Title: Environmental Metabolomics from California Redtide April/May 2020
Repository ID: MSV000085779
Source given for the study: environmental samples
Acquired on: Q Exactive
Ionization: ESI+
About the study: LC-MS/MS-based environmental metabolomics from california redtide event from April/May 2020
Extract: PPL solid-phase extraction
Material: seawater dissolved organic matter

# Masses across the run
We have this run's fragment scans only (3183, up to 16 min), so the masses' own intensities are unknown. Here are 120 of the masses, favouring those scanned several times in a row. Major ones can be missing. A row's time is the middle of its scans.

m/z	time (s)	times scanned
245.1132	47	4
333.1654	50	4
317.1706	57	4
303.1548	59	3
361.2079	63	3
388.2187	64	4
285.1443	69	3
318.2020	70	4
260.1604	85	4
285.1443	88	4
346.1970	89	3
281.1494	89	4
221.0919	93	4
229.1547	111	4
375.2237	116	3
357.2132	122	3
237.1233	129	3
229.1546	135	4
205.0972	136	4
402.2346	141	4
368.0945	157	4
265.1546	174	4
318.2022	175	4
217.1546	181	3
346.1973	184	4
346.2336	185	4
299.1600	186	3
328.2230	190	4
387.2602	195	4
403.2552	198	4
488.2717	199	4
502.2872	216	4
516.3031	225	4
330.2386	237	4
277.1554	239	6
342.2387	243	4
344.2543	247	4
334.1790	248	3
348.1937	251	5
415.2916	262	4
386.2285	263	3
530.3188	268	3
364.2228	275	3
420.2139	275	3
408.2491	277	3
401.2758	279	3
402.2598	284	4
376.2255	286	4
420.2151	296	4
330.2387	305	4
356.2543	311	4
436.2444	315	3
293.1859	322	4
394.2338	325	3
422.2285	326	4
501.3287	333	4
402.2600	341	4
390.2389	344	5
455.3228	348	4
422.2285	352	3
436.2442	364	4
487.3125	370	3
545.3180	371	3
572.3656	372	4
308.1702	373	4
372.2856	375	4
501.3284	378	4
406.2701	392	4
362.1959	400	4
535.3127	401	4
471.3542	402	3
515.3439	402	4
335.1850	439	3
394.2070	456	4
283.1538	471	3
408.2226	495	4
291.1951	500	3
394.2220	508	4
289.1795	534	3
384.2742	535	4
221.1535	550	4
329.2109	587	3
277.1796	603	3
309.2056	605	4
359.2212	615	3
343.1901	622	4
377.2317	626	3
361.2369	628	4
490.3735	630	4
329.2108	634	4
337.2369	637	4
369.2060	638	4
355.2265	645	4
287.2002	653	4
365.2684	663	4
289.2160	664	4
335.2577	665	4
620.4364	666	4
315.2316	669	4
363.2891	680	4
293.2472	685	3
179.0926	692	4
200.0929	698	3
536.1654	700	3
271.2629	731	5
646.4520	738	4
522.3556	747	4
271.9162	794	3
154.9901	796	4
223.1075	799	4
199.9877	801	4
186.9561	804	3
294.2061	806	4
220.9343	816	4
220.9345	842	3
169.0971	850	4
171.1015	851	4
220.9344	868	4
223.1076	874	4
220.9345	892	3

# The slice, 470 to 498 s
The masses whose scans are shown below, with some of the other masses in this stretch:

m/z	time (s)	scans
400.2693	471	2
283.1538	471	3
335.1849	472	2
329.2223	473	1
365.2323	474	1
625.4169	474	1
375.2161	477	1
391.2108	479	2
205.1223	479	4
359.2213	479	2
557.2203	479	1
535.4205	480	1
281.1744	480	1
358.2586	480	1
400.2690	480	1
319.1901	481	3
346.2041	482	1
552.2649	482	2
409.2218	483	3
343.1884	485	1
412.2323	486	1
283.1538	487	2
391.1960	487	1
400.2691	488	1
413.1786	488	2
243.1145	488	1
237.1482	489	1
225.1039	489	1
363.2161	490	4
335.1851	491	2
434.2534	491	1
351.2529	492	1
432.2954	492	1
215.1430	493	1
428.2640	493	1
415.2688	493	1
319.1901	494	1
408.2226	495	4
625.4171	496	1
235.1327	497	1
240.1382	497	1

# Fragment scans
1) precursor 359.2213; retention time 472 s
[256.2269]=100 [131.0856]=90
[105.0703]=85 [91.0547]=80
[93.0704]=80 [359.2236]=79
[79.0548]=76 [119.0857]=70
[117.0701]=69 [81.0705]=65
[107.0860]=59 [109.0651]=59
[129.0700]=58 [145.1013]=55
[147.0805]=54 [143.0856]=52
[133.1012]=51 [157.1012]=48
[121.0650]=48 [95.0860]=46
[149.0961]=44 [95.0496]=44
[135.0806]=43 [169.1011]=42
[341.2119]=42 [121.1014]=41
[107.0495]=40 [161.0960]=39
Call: Ion C22H31O4+, likely [M+H]+ of C22H30O4; structure open. Confidence 0.95.
Structure candidates for C22H30O4 [M+H]+, most likely first:
Canrenoic acid, CC12CCC(=O)C=C1C=CC1C2CCC2(C)C1CCC2(O)CCC(=O)O, p=0.24
13-epi-13-J4-NeuroP, CCC1C(=O)C=CC1C=CC(O)CC=CCC=CCC=CCCC(=O)O, p=0.04
other, p=0.72
Assigned peaks:
359.2236: precursor
341.2119: C22H29O3+ (H2O lost)
169.1011: C13H13+ (C9H18O4 lost)
161.0960: C11H13O+ (C11H18O3 lost)
157.1012: C12H13+
149.0961: C10H13O+
147.0805: C10H11O+
145.1013: C11H13+
143.0856: C11H11+
135.0806: C9H11O+
133.1012: C10H13+
131.0856: C10H11+
129.0700: C10H9+
121.1014: C9H13+
121.0650: C8H9O+
119.0857: C9H11+
117.0701: C9H9+
109.0651: C7H9O+
107.0860: C8H11+
107.0495: C7H7O+
105.0703: C8H9+
95.0860: C7H11+
95.0496: C6H7O+
93.0704: C7H9+
91.0547: C7H7+
81.0705: C6H9+
79.0548: C6H7+

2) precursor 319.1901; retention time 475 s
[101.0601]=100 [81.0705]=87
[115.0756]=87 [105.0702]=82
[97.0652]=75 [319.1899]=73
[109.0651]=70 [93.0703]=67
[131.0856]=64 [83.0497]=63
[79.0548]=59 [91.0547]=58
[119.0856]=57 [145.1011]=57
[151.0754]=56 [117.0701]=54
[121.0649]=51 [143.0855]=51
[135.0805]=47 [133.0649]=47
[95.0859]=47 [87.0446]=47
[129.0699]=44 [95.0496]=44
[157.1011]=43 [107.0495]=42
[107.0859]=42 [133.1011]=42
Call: A weak lead: FA 18:6;O2 methyl ester, C19H26O4, [M+H]+. Confidence 0.68.
Assigned peaks:
319.1899: precursor
157.1011: C12H13+ (C7H14O4 lost)
151.0754: C9H11O2+ (C10H16O2 lost)
145.1011: C11H13+ (C8H14O4 lost)
143.0855: C11H11+ (C8H16O4 lost)
135.0805: C9H11O+ (C10H16O3 lost)
133.1011: C10H13+ (C9H14O4 lost)
133.0649: C9H9O+ (C10H18O3 lost)
131.0856: C10H11+ (C9H16O4 lost)
129.0699: C10H9+ (C9H18O4 lost)
121.0649: C8H9O+ (C11H18O3 lost)
119.0856: C9H11+
117.0701: C9H9+
115.0756: C6H11O2+
109.0651: C7H9O+
107.0859: C8H11+
107.0495: C7H7O+
105.0702: C8H9+
101.0601: C5H9O2+
97.0652: C6H9O+
95.0859: C7H11+
95.0496: C6H7O+
93.0703: C7H9+
91.0547: C7H7+
87.0446: C4H7O2+
83.0497: C5H7O+
81.0705: C6H9+
79.0548: C6H7+

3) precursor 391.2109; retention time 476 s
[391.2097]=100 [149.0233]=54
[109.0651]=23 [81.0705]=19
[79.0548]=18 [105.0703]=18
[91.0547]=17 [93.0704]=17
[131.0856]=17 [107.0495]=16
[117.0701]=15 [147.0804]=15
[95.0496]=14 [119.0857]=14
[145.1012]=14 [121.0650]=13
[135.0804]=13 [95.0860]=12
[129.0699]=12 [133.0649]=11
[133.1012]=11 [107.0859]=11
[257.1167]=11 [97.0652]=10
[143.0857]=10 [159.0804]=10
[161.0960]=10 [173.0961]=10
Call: Best ion formula, uncertain: C22H31O6+. A better scan would help confirm this. Confidence 0.84.
Structure candidates for C22H30O6 [M+H]+, most likely first:
denticulatolide, C=C1C(=O)OC2C=C(C)CCC(OC(C)=O)C3(C)CCC(OO3)C(C)=CCC12, p=0.10
C=C1C(=O)C23CC1CCC2C1(COC3=O)C(OC(C)=O)CCC(C)(C)C1CO, p=0.10
CC(=O)OCC1(C)C(OO)C(=O)CC2(C)C3CCc4cocc4C3(C)CCC12, p=0.03
other, p=0.77
Assigned peaks:
391.2097: precursor
257.1167: C16H17O3+ (C6H14O3 lost)
173.0961: C12H13O+
161.0960: C11H13O+
159.0804: C11H11O+
149.0233: C8H5O3+
147.0804: C10H11O+
145.1012: C11H13+
143.0857: C11H11+
135.0804: C9H11O+
133.1012: C10H13+
133.0649: C9H9O+
131.0856: C10H11+
129.0699: C10H9+
121.0650: C8H9O+
119.0857: C9H11+
117.0701: C9H9+
109.0651: C7H9O+
107.0859: C8H11+
107.0495: C7H7O+
105.0703: C8H9+
97.0652: C6H9O+
95.0860: C7H11+
95.0496: C6H7O+
93.0704: C7H9+
91.0547: C7H7+
81.0705: C6H9+
79.0548: C6H7+

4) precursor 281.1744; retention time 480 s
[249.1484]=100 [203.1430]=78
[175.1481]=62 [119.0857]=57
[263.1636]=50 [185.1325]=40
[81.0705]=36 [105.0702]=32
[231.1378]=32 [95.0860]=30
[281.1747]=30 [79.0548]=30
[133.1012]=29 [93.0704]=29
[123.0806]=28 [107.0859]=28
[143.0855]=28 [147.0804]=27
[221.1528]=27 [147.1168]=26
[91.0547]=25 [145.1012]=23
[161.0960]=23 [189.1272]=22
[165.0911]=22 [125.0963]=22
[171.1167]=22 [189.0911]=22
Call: The ion is C16H25O4+. Confidence 1.00.
Assigned peaks:
281.1747: precursor
263.1636: C16H23O3+ (H2O lost)
249.1484: C15H21O3+ (CH4O lost)
231.1378: C15H19O2+
203.1430: C14H19O+ (C2H6O3 lost)
189.1272: C13H17O+ (C3H8O3 lost)
185.1325: C14H17+
175.1481: C13H19+ (C3H6O4 lost)
171.1167: C13H15+
165.0911: C10H13O2+ (C6H12O2 lost)
161.0960: C11H13O+ (C5H12O3 lost)
147.1168: C11H15+ (C5H10O4 lost)
147.0804: C10H11O+ (C6H14O3 lost)
145.1012: C11H13+ (C5H12O4 lost)
143.0855: C11H11+
133.1012: C10H13+ (C6H12O4 lost)
125.0963: C8H13O+ (C8H12O3 lost)
123.0806: C8H11O+ (C8H14O3 lost)
119.0857: C9H11+ (C7H14O4 lost)
107.0859: C8H11+ (C8H14O4 lost)
105.0702: C8H9+ (C8H16O4 lost)
95.0860: C7H11+ (C9H14O4 lost)
93.0704: C7H9+ (C9H16O4 lost)
91.0547: C7H7+ (C9H18O4 lost)
81.0705: C6H9+
79.0548: C6H7+

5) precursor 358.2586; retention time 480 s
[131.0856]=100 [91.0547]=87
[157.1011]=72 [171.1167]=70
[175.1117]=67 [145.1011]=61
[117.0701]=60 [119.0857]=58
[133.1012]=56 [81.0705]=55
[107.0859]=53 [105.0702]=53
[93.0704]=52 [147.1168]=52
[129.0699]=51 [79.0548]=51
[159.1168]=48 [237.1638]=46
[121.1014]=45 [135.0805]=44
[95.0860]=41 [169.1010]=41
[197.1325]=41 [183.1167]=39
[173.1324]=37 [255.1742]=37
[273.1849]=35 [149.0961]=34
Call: The ion is C19H36NO5+. Confidence 0.97.
Assigned peaks:
273.1849: C18H25O2+
255.1742: C18H23O+
183.1167: C14H15+
175.1117: C12H15O+
173.1324: C13H17+
171.1167: C13H15+
169.1010: C13H13+
159.1168: C12H15+
157.1011: C12H13+
149.0961: C10H13O+
147.1168: C11H15+
145.1011: C11H13+
135.0805: C9H11O+
133.1012: C10H13+
131.0856: C10H11+
129.0699: C10H9+
121.1014: C9H13+
119.0857: C9H11+
117.0701: C9H9+
107.0859: C8H11+
105.0702: C8H9+
95.0860: C7H11+
93.0704: C7H9+
91.0547: C7H7+
81.0705: C6H9+
79.0548: C6H7+

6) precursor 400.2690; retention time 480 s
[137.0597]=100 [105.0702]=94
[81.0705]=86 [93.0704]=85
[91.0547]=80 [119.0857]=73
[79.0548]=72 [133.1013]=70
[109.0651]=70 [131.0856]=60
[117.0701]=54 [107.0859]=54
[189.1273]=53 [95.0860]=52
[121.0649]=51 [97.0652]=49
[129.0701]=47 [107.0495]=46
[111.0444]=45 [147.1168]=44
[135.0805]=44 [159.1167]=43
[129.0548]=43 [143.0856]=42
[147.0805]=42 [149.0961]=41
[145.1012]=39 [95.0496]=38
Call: Ion C21H38NO6+, likely [M+NH4]+ of C21H34O6; structure open. Confidence 0.97.
Assigned peaks:
189.1273: C13H17O+
159.1167: C12H15+
149.0961: C10H13O+
147.1168: C11H15+
147.0805: C10H11O+
145.1012: C11H13+
143.0856: C11H11+
137.0597: C8H9O2+
135.0805: C9H11O+
133.1013: C10H13+
131.0856: C10H11+
129.0701: C10H9+
129.0548: C6H9O3+
121.0649: C8H9O+
119.0857: C9H11+
117.0701: C9H9+
111.0444: C6H7O2+
109.0651: C7H9O+
107.0859: C8H11+
107.0495: C7H7O+
105.0702: C8H9+
97.0652: C6H9O+
95.0860: C7H11+
95.0496: C6H7O+
93.0704: C7H9+
91.0547: C7H7+
81.0705: C6H9+
79.0548: C6H7+

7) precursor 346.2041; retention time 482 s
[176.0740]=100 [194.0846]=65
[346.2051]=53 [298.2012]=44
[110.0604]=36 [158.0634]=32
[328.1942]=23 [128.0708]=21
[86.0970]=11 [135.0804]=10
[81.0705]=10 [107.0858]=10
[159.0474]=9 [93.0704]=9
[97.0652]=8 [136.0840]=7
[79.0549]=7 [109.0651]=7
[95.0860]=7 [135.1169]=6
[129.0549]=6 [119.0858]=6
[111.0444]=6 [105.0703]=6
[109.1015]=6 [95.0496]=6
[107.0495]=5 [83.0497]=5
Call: Best ion formula, uncertain: C17H32NO4S+. Confidence 0.87.
Assigned peaks:
346.2051: precursor
328.1942: C17H30NO3S+ (H2O lost)
298.2012: C16H28NO4+ (CH4S lost)
194.0846: C7H16NO3S+ (C10H16O lost)
176.0740: C7H14NO2S+ (C10H18O2 lost)
159.0474: C7H11O2S+ (C10H21NO2 lost)
158.0634: C7H12NOS+ (C10H20O3 lost)
135.1169: C10H15+
135.0804: C9H11O+
129.0549: C6H9O3+
128.0708: C6H10NO2+
119.0858: C9H11+
111.0444: C6H7O2+
110.0604: C6H8NO+
109.1015: C8H13+
109.0651: C7H9O+
107.0858: C8H11+
107.0495: C7H7O+
105.0703: C8H9+
97.0652: C6H9O+
95.0860: C7H11+
95.0496: C6H7O+
93.0704: C7H9+
86.0970: C5H12N+
83.0497: C5H7O+
81.0705: C6H9+
79.0549: C6H7+

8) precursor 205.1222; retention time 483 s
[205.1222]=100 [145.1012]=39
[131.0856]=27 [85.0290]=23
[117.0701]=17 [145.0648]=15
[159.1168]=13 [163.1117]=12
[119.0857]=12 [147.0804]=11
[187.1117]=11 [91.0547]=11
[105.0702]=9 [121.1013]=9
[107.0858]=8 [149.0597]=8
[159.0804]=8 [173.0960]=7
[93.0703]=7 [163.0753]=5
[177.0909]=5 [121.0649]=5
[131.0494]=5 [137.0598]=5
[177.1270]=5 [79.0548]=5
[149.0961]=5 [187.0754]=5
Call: The ion is C13H17O2+. Confidence 1.00.
Assigned peaks:
205.1222: precursor
187.1117: C13H15O+ (H2O lost)
177.1270: C12H17O+ (CO lost)
177.0909: C11H13O2+ (C2H4 lost)
173.0960: C12H13O+ (CH4O lost)
163.1117: C11H15O+ (C2H2O lost)
163.0753: C10H11O2+ (C3H6 lost)
159.1168: C12H15+ (CH2O2 lost)
159.0804: C11H11O+ (C2H6O lost)
149.0961: C10H13O+ (C3H4O lost)
149.0597: C9H9O2+ (C4H8 lost)
147.0804: C10H11O+ (C3H6O lost)
145.1012: C11H13+ (C2H4O2 lost)
145.0648: C10H9O+ (C3H8O lost)
137.0598: C8H9O2+ (C5H8 lost)
131.0856: C10H11+ (C3H6O2 lost)
131.0494: C9H7O+ (C4H10O lost)
121.1013: C9H13+ (C4H4O2 lost)
121.0649: C8H9O+ (C5H8O lost)
119.0857: C9H11+ (C4H6O2 lost)
117.0701: C9H9+ (C4H8O2 lost)
107.0858: C8H11+ (C5H6O2 lost)
105.0702: C8H9+ (C5H8O2 lost)
93.0703: C7H9+ (C6H8O2 lost)
91.0547: C7H7+ (C6H10O2 lost)
85.0290: C4H5O2+ (C9H12 lost)
79.0548: C6H7+ (C7H10O2 lost)

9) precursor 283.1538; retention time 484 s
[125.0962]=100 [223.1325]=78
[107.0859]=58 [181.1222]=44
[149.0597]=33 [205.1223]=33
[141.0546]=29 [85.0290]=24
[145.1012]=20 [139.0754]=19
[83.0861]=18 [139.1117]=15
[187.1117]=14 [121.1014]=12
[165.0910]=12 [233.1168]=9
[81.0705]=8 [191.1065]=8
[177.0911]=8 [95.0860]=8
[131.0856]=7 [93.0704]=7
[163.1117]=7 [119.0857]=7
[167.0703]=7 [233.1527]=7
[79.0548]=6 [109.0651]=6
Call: Ion C15H23O5+, likely [M+H]+ of C15H22O5; structure open. Confidence 0.88.
Assigned peaks:
233.1168: C14H17O3+
223.1325: C13H19O3+ (C2H4O2 lost)
205.1223: C13H17O2+ (C2H6O3 lost)
191.1065: C12H15O2+ (C3H8O3 lost)
187.1117: C13H15O+
181.1222: C11H17O2+ (C4H6O3 lost)
177.0911: C11H13O2+ (C4H10O3 lost)
167.0703: C9H11O3+ (C6H12O2 lost)
165.0910: C10H13O2+ (C5H10O3 lost)
163.1117: C11H15O+ (C4H8O4 lost)
149.0597: C9H9O2+ (C6H14O3 lost)
145.1012: C11H13+ (C4H10O5 lost)
141.0546: C7H9O3+ (C8H14O2 lost)
139.1117: C9H15O+ (C6H8O4 lost)
139.0754: C8H11O2+ (C7H12O3 lost)
131.0856: C10H11+ (C5H12O5 lost)
125.0962: C8H13O+ (C7H10O4 lost)
121.1014: C9H13+ (C6H10O5 lost)
119.0857: C9H11+ (C6H12O5 lost)
109.0651: C7H9O+ (C8H14O4 lost)
107.0859: C8H11+ (C7H12O5 lost)
95.0860: C7H11+ (C8H12O5 lost)
93.0704: C7H9+ (C8H14O5 lost)
85.0290: C4H5O2+ (C11H18O3 lost)
83.0861: C6H11+
81.0705: C6H9+
79.0548: C6H7+

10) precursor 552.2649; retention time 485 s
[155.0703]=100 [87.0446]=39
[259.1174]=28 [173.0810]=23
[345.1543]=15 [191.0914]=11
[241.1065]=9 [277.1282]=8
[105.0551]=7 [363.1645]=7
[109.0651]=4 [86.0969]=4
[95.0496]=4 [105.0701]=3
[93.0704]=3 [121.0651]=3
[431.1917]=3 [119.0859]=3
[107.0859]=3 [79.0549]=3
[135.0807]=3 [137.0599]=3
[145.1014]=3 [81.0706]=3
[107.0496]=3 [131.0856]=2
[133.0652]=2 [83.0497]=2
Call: Likely CC(O)CC(=O)OC(C)CC(=O)OC(C)CC(=O)OC(C)CC(=O)OC(C)CC(=O)OC(C)CC(=O)O (C24H38O13, [M+NH4]+). Confidence 0.75. Likely class: Carboxylic acids and derivatives.
Structure candidates for C24H38O13 [M+NH4]+, most likely first:
CC(O)CC(=O)OC(C)CC(=O)OC(C)CC(=O)OC(C)CC(=O)OC(C)CC(=O)OC(C)CC(=O)O, p=0.75
other, p=0.25
Assigned peaks:
363.1645: C16H27O9+ (C8H15NO4 lost)
345.1543: C16H25O8+
277.1282: C12H21O7+
259.1174: C12H19O6+
241.1065: C12H17O5+
191.0914: C8H15O5+
173.0810: C8H13O4+
155.0703: C8H11O3+
105.0551: C4H9O3+
87.0446: C4H7O2+

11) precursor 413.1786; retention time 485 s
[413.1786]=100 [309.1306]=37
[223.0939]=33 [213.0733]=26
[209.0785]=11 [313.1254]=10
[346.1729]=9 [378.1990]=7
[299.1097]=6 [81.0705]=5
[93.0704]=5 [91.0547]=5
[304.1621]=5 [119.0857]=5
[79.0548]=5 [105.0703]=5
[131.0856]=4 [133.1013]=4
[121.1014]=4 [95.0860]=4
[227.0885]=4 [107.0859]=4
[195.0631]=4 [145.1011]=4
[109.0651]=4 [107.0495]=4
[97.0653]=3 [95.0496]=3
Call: Ion C18H30NaO9+, likely [M+Na]+ of C18H30O9; structure open. Confidence 0.87.
Assigned peaks:
413.1786: precursor
313.1254: C13H22NaO7+ (C5H8O2 lost)
309.1306: C14H22NaO6+ (C4H8O3 lost)
299.1097: C12H20NaO7+ (C6H10O2 lost)
227.0885: C9H16NaO5+ (C9H14O4 lost)
223.0939: C10H16NaO4+ (C8H14O5 lost)
213.0733: C8H14NaO5+
209.0785: C9H14NaO4+
195.0631: C8H12NaO4+
145.1011: C11H13+
133.1013: C10H13+
131.0856: C10H11+
121.1014: C9H13+
119.0857: C9H11+
109.0651: C7H9O+
107.0859: C8H11+
107.0495: C7H7O+
105.0703: C8H9+
97.0653: C6H9O+
95.0860: C7H11+
95.0496: C6H7O+
93.0704: C7H9+
91.0547: C7H7+
81.0705: C6H9+
79.0548: C6H7+

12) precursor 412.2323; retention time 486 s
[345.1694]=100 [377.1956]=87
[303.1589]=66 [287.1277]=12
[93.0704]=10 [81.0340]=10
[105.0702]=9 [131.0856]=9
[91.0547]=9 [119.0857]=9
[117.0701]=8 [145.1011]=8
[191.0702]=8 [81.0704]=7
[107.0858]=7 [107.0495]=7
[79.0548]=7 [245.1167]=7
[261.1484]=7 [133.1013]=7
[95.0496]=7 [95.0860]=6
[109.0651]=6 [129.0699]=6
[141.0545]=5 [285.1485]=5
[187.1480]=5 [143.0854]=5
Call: Ion C21H34NO7+, likely [M+NH4]+ of C21H30O7; structure open. Confidence 0.90.
Assigned peaks:
377.1956: C21H29O6+ (H2O + NH3 lost)
345.1694: C20H25O5+
303.1589: C18H23O4+
285.1485: C18H21O3+
261.1484: C16H21O3+ (C5H13NO4 lost)
191.0702: C11H11O3+
187.1480: C14H19+
145.1011: C11H13+
143.0854: C11H11+
141.0545: C7H9O3+
133.1013: C10H13+
131.0856: C10H11+
129.0699: C10H9+
119.0857: C9H11+
117.0701: C9H9+
109.0651: C7H9O+
107.0858: C8H11+
107.0495: C7H7O+
105.0702: C8H9+
95.0860: C7H11+
95.0496: C6H7O+
93.0704: C7H9+
91.0547: C7H7+
81.0704: C6H9+
81.0340: C5H5O+
79.0548: C6H7+

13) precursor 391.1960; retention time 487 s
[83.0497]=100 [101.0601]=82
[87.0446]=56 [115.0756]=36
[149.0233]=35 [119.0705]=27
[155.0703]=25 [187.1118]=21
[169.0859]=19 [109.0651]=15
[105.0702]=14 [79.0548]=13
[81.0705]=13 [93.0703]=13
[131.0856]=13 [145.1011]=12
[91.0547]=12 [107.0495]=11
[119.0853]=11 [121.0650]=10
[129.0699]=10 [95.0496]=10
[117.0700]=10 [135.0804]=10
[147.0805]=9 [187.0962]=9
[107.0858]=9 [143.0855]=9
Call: Elutes with scan 11, and together they fit one molecule, C18H30O9, as [M+Na]+ there and [M+H]+ here. So this ion is probably C18H31O9+.
Assigned peaks:
187.1118: C13H15O+
187.0962: C9H15O4+
169.0859: C9H13O3+
155.0703: C8H11O3+
149.0233: C8H5O3+
147.0805: C10H11O+
145.1011: C11H13+
143.0855: C11H11+
135.0804: C9H11O+
131.0856: C10H11+
129.0699: C10H9+
121.0650: C8H9O+
119.0853: C9H11+
119.0705: C5H11O3+
117.0700: C9H9+
115.0756: C6H11O2+
109.0651: C7H9O+
107.0858: C8H11+
107.0495: C7H7O+
105.0702: C8H9+
101.0601: C5H9O2+
95.0496: C6H7O+
93.0703: C7H9+
91.0547: C7H7+
87.0446: C4H7O2+
83.0497: C5H7O+
81.0705: C6H9+
79.0548: C6H7+

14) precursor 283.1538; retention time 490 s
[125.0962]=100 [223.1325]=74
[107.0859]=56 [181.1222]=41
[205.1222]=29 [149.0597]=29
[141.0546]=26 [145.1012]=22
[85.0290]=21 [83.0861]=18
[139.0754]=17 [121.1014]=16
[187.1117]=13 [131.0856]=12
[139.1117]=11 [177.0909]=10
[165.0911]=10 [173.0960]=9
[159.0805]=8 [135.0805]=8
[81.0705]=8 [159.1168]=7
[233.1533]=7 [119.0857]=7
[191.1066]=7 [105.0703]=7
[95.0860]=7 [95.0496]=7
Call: Ion C15H23O5+, likely [M+H]+ of C15H22O5; structure open. Confidence 0.87.
Assigned peaks:
223.1325: C13H19O3+ (C2H4O2 lost)
205.1222: C13H17O2+ (C2H6O3 lost)
191.1066: C12H15O2+ (C3H8O3 lost)
187.1117: C13H15O+
181.1222: C11H17O2+ (C4H6O3 lost)
177.0909: C11H13O2+ (C4H10O3 lost)
173.0960: C12H13O+
165.0911: C10H13O2+ (C5H10O3 lost)
159.1168: C12H15+ (C3H8O5 lost)
149.0597: C9H9O2+ (C6H14O3 lost)
145.1012: C11H13+ (C4H10O5 lost)
141.0546: C7H9O3+ (C8H14O2 lost)
139.1117: C9H15O+ (C6H8O4 lost)
139.0754: C8H11O2+ (C7H12O3 lost)
135.0805: C9H11O+ (C6H12O4 lost)
131.0856: C10H11+ (C5H12O5 lost)
125.0962: C8H13O+ (C7H10O4 lost)
121.1014: C9H13+ (C6H10O5 lost)
119.0857: C9H11+ (C6H12O5 lost)
107.0859: C8H11+ (C7H12O5 lost)
105.0703: C8H9+ (C7H14O5 lost)
95.0860: C7H11+ (C8H12O5 lost)
95.0496: C6H7O+ (C9H16O4 lost)
85.0290: C4H5O2+ (C11H18O3 lost)
83.0861: C6H11+
81.0705: C6H9+

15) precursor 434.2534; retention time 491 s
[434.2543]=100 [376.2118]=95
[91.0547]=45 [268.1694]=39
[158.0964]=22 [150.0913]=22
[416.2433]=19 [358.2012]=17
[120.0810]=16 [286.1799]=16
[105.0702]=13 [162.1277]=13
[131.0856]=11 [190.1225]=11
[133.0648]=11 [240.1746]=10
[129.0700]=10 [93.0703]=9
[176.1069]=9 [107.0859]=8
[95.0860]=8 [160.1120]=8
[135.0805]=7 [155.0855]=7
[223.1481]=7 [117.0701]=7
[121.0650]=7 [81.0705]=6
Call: The ion is C24H36NO6+. Confidence 1.00.
Assigned peaks:
434.2543: precursor
416.2433: C24H34NO5+ (H2O lost)
376.2118: C21H30NO5+ (C3H6O lost)
358.2012: C21H28NO4+ (C3H8O2 lost)
286.1799: C18H24NO2+ (C6H12O4 lost)
268.1694: C18H22NO+ (C6H14O5 lost)
240.1746: C17H22N+ (C7H14O6 lost)
223.1481: C17H19+
190.1225: C12H16NO+
176.1069: C11H14NO+
162.1277: C11H16N+
160.1120: C11H14N+
158.0964: C11H12N+
155.0855: C12H11+
150.0913: C9H12NO+
135.0805: C9H11O+
133.0648: C9H9O+
131.0856: C10H11+
129.0700: C10H9+
121.0650: C8H9O+
120.0810: C8H10N+
117.0701: C9H9+
107.0859: C8H11+
105.0702: C8H9+
95.0860: C7H11+
93.0703: C7H9+
91.0547: C7H7+
81.0705: C6H9+

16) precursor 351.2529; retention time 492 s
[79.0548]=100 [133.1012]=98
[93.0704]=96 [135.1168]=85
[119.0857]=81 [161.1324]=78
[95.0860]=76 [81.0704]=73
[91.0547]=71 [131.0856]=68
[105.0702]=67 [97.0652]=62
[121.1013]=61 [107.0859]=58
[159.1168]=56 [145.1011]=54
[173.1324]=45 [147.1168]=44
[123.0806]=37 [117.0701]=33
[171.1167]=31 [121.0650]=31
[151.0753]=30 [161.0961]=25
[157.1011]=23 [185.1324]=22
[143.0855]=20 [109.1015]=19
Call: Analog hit: 7-hydroxy-1,4a-dimethyl-9-oxo-7-propan-2-yl-2,3,4,4b,5,6,10,10a-octahydrophenanthrene-1-carboxylic acid | CC(C)C1(O)C=C2C(=O)CC3C(C)(C(=O)O)CCCC3(C)C2CC1 | [M+H]+ | delta +16.0313 | +CH4. Likely C21H34O4, observed as [M+H]+. The formula is firmer than the structure.
Assigned peaks:
185.1324: C14H17+
173.1324: C13H17+ (C8H18O4 lost)
171.1167: C13H15+
161.1324: C12H17+ (C9H18O4 lost)
161.0961: C11H13O+ (C10H22O3 lost)
159.1168: C12H15+ (C9H20O4 lost)
157.1011: C12H13+
147.1168: C11H15+
145.1011: C11H13+
143.0855: C11H11+
135.1168: C10H15+
133.1012: C10H13+
131.0856: C10H11+
123.0806: C8H11O+
121.1013: C9H13+
121.0650: C8H9O+
119.0857: C9H11+
117.0701: C9H9+
109.1015: C8H13+
107.0859: C8H11+
105.0702: C8H9+
97.0652: C6H9O+
95.0860: C7H11+
93.0704: C7H9+
91.0547: C7H7+
81.0704: C6H9+
79.0548: C6H7+

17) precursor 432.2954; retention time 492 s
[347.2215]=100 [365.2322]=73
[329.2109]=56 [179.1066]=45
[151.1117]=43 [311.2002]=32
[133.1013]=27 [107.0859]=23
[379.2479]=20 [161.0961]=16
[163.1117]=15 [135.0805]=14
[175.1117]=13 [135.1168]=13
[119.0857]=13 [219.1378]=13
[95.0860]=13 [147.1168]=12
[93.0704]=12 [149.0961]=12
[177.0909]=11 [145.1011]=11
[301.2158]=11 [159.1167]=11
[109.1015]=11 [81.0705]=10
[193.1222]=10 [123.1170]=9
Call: The ion is C22H42NO7+. Confidence 0.97.
Assigned peaks:
379.2479: C22H35O5+ (2 H2O + NH3 lost)
365.2322: C21H33O5+
347.2215: C21H31O4+
329.2109: C21H29O3+
301.2158: C20H29O2+
219.1378: C14H19O2+
193.1222: C12H17O2+
179.1066: C11H15O2+
177.0909: C11H13O2+
175.1117: C12H15O+
163.1117: C11H15O+
161.0961: C11H13O+
159.1167: C12H15+
151.1117: C10H15O+
149.0961: C10H13O+
147.1168: C11H15+
145.1011: C11H13+
135.1168: C10H15+
135.0805: C9H11O+
133.1013: C10H13+
123.1170: C9H15+
119.0857: C9H11+
109.1015: C8H13+
107.0859: C8H11+
95.0860: C7H11+
93.0704: C7H9+
81.0705: C6H9+

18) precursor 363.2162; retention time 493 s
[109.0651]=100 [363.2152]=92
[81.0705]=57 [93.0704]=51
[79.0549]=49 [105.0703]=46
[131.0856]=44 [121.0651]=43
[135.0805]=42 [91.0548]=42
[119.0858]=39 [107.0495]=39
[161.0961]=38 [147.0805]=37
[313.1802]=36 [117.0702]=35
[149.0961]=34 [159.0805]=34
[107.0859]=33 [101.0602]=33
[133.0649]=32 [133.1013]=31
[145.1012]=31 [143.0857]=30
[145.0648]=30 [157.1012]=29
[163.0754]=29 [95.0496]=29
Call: Ion C21H31O5+, likely [M+H]+ of C21H30O5; structure open. Confidence 0.75.
Assigned peaks:
363.2152: precursor
313.1802: C20H25O3+
163.0754: C10H11O2+
161.0961: C11H13O+
159.0805: C11H11O+
157.1012: C12H13+
149.0961: C10H13O+
147.0805: C10H11O+
145.1012: C11H13+
145.0648: C10H9O+
143.0857: C11H11+
135.0805: C9H11O+
133.1013: C10H13+
133.0649: C9H9O+
131.0856: C10H11+
121.0651: C8H9O+
119.0858: C9H11+
117.0702: C9H9+
109.0651: C7H9O+
107.0859: C8H11+
107.0495: C7H7O+
105.0703: C8H9+
101.0602: C5H9O2+
95.0496: C6H7O+
93.0704: C7H9+
91.0548: C7H7+
81.0705: C6H9+
79.0549: C6H7+

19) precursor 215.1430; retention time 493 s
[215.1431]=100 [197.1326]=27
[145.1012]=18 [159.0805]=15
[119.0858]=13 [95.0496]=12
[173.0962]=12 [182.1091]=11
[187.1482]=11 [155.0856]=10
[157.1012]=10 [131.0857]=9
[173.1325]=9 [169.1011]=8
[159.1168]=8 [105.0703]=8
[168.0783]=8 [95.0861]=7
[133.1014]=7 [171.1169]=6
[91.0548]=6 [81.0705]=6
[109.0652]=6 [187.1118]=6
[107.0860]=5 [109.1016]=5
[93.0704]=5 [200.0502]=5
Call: The ion is C15H19O+. Confidence 1.00. Likely class: Prenol lipids.
Assigned peaks:
215.1431: precursor
197.1326: C15H17+ (H2O lost)
187.1482: C14H19+ (CO lost)
187.1118: C13H15O+ (C2H4 lost)
182.1091: C14H14+•
173.1325: C13H17+ (C2H2O lost)
173.0962: C12H13O+ (C3H6 lost)
171.1169: C13H15+ (C2H4O lost)
169.1011: C13H13+ (C2H6O lost)
159.1168: C12H15+ (C3H4O lost)
159.0805: C11H11O+ (C4H8 lost)
157.1012: C12H13+ (C3H6O lost)
155.0856: C12H11+ (C3H8O lost)
145.1012: C11H13+ (C4H6O lost)
133.1014: C10H13+ (C5H6O lost)
131.0857: C10H11+ (C5H8O lost)
119.0858: C9H11+ (C6H8O lost)
109.1016: C8H13+ (C7H6O lost)
109.0652: C7H9O+ (C8H10 lost)
107.0860: C8H11+ (C7H8O lost)
105.0703: C8H9+ (C7H10O lost)
95.0861: C7H11+ (C8H8O lost)
95.0496: C6H7O+ (C9H12 lost)
93.0704: C7H9+ (C8H10O lost)
91.0548: C7H7+ (C8H12O lost)
81.0705: C6H9+ (C9H10O lost)

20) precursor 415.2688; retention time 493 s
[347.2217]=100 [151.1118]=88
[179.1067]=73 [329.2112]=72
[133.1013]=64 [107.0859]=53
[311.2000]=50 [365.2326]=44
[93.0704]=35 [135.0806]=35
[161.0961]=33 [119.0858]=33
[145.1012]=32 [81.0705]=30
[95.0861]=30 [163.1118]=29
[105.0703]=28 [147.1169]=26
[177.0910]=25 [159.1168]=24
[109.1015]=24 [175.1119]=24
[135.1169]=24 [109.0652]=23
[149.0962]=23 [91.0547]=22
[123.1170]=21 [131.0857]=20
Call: Ion C22H39O7+, likely [M+H]+ of C22H38O7; structure open. Confidence 0.94.
Assigned peaks:
365.2326: C21H33O5+
347.2217: C21H31O4+
329.2112: C21H29O3+
311.2000: C21H27O2+
179.1067: C11H15O2+
177.0910: C11H13O2+
175.1119: C12H15O+
163.1118: C11H15O+
161.0961: C11H13O+
159.1168: C12H15+
151.1118: C10H15O+
149.0962: C10H13O+
147.1169: C11H15+
145.1012: C11H13+
135.1169: C10H15+
135.0806: C9H11O+
133.1013: C10H13+
131.0857: C10H11+
123.1170: C9H15+
119.0858: C9H11+
109.1015: C8H13+
109.0652: C7H9O+
107.0859: C8H11+
105.0703: C8H9+
95.0861: C7H11+
93.0704: C7H9+
91.0547: C7H7+
81.0705: C6H9+

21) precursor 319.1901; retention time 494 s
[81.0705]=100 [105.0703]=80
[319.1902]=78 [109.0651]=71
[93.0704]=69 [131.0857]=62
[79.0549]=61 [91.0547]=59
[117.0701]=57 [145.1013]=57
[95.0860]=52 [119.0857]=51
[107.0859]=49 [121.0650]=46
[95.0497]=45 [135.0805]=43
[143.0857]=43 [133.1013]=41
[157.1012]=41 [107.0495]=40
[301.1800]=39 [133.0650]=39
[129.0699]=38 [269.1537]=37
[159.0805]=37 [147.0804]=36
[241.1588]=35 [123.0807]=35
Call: A weak lead: FA 18:6;O2 methyl ester, C19H26O4, [M+H]+. Confidence 0.50.
Assigned peaks:
319.1902: precursor
301.1800: C19H25O3+ (H2O lost)
269.1537: C18H21O2+
241.1588: C17H21O+ (C2H6O3 lost)
159.0805: C11H11O+ (C8H16O3 lost)
157.1012: C12H13+ (C7H14O4 lost)
147.0804: C10H11O+ (C9H16O3 lost)
145.1013: C11H13+ (C8H14O4 lost)
143.0857: C11H11+ (C8H16O4 lost)
135.0805: C9H11O+ (C10H16O3 lost)
133.1013: C10H13+ (C9H14O4 lost)
133.0650: C9H9O+ (C10H18O3 lost)
131.0857: C10H11+ (C9H16O4 lost)
129.0699: C10H9+ (C9H18O4 lost)
123.0807: C8H11O+ (C11H16O3 lost)
121.0650: C8H9O+ (C11H18O3 lost)
119.0857: C9H11+
117.0701: C9H9+
109.0651: C7H9O+
107.0859: C8H11+
107.0495: C7H7O+
105.0703: C8H9+
95.0860: C7H11+
95.0497: C6H7O+
93.0704: C7H9+
91.0547: C7H7+
81.0705: C6H9+
79.0549: C6H7+

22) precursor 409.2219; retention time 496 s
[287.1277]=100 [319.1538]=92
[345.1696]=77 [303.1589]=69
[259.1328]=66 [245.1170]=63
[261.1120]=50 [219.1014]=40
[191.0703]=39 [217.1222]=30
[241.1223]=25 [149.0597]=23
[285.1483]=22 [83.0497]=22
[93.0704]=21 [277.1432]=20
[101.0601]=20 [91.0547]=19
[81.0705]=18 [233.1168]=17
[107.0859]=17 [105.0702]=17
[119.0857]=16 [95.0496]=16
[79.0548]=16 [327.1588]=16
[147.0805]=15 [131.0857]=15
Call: Best ion formula, uncertain: C22H33O7+. Confidence 0.63.
Assigned peaks:
345.1696: C20H25O5+
327.1588: C20H23O4+
319.1538: C18H23O5+ (C4H10O2 lost)
303.1589: C18H23O4+ (C4H10O3 lost)
277.1432: C16H21O4+ (C6H12O3 lost)
261.1120: C15H17O4+ (C7H16O3 lost)
259.1328: C16H19O3+ (C6H14O4 lost)
245.1170: C15H17O3+ (C7H16O4 lost)
233.1168: C14H17O3+ (C8H16O4 lost)
219.1014: C13H15O3+ (C9H18O4 lost)
217.1222: C14H17O2+ (C8H16O5 lost)
191.0703: C11H11O3+
149.0597: C9H9O2+
147.0805: C10H11O+
131.0857: C10H11+
119.0857: C9H11+
107.0859: C8H11+
105.0702: C8H9+
101.0601: C5H9O2+
95.0496: C6H7O+
93.0704: C7H9+
91.0547: C7H7+
83.0497: C5H7O+
81.0705: C6H9+
79.0548: C6H7+

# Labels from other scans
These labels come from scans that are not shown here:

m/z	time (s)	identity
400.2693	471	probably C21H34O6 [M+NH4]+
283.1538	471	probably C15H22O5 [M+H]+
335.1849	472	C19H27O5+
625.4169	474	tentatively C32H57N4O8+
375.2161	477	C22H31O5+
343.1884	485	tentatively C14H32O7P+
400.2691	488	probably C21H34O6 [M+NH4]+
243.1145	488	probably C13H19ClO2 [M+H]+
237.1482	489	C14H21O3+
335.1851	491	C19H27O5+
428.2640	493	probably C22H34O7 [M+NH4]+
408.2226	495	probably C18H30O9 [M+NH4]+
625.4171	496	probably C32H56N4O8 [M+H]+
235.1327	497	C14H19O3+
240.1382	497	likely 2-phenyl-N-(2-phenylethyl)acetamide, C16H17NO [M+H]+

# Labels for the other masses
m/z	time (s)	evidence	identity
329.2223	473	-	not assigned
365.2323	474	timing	probably [M+H-H2O]+ of the molecule that gives 400.2693 (C21H34O6)
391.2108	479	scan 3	tentatively C22H31O6+
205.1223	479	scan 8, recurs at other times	C13H17O2+ (perhaps background, or a peak's tail)
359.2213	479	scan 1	probably C22H30O4 [M+H]+
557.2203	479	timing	probably [M+Na]+ of the molecule that gives 552.2649 (C24H38O13), usually a lab contaminant
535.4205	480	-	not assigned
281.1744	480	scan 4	C16H25O4+
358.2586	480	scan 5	C19H36NO5+
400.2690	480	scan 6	probably C21H34O6 [M+NH4]+
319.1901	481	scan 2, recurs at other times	tentatively FA 18:6;O2 methyl ester, C19H26O4 [M+H]+ (perhaps background, or a peak's tail)
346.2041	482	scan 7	tentatively C17H32NO4S+
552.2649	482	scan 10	likely CC(O)CC(=O)OC(C)CC(=O)OC(C)CC(=O)OC(C)CC(=O)OC(C)CC(=O)OC(C)CC(=O)O, C24H38O13 [M+NH4]+, usually a lab contaminant
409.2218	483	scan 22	tentatively C22H33O7+
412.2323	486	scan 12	probably C21H30O7 [M+NH4]+
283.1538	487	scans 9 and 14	probably C15H22O5 [M+H]+
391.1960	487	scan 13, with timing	probably [M+H]+ of the molecule that gives 413.1786 (C18H30O9)
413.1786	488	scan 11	probably C18H30O9 [M+Na]+
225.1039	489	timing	probably [M+H-H2O]+ of the molecule that gives 243.1145 (C13H19ClO2)
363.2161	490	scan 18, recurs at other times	probably C21H30O5 [M+H]+ (perhaps background, or a peak's tail)
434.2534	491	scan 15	C24H36NO6+
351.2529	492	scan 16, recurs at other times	probably C21H34O4 [M+H]+ (perhaps background, or a peak's tail)
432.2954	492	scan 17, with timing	probably [M+NH4]+ of the molecule that gives 415.2688 (C22H38O7)
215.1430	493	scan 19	C15H19O+
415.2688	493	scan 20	probably C22H38O7 [M+H]+
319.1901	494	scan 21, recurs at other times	tentatively FA 18:6;O2 methyl ester, C19H26O4 [M+H]+ (perhaps background, or a peak's tail)

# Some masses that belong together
- At 471 s, 2 masses probably come from one molecule, C21H34O6: 400.2693 [M+NH4]+ and 365.2323 [M+H-H2O]+.
- At 482 s, 2 masses probably come from one molecule, likely CC(O)CC(=O)OC(C)CC(=O)OC(C)CC(=O)OC(C)CC(=O)OC(C)CC(=O)OC(C)CC(=O)O (C24H38O13), usually a lab contaminant: 552.2649 [M+NH4]+ and 557.2203 [M+Na]+.
- At 488 s, 2 masses probably come from one molecule, C18H30O9: 413.1786 [M+Na]+ and 391.1960 [M+H]+.
- At 488 s, 2 masses probably come from one molecule, C13H19ClO2: 243.1145 [M+H]+ and 225.1039 [M+H-H2O]+.
- At 493 s, 2 masses probably come from one molecule, C22H38O7: 415.2688 [M+H]+ and 432.2954 [M+NH4]+.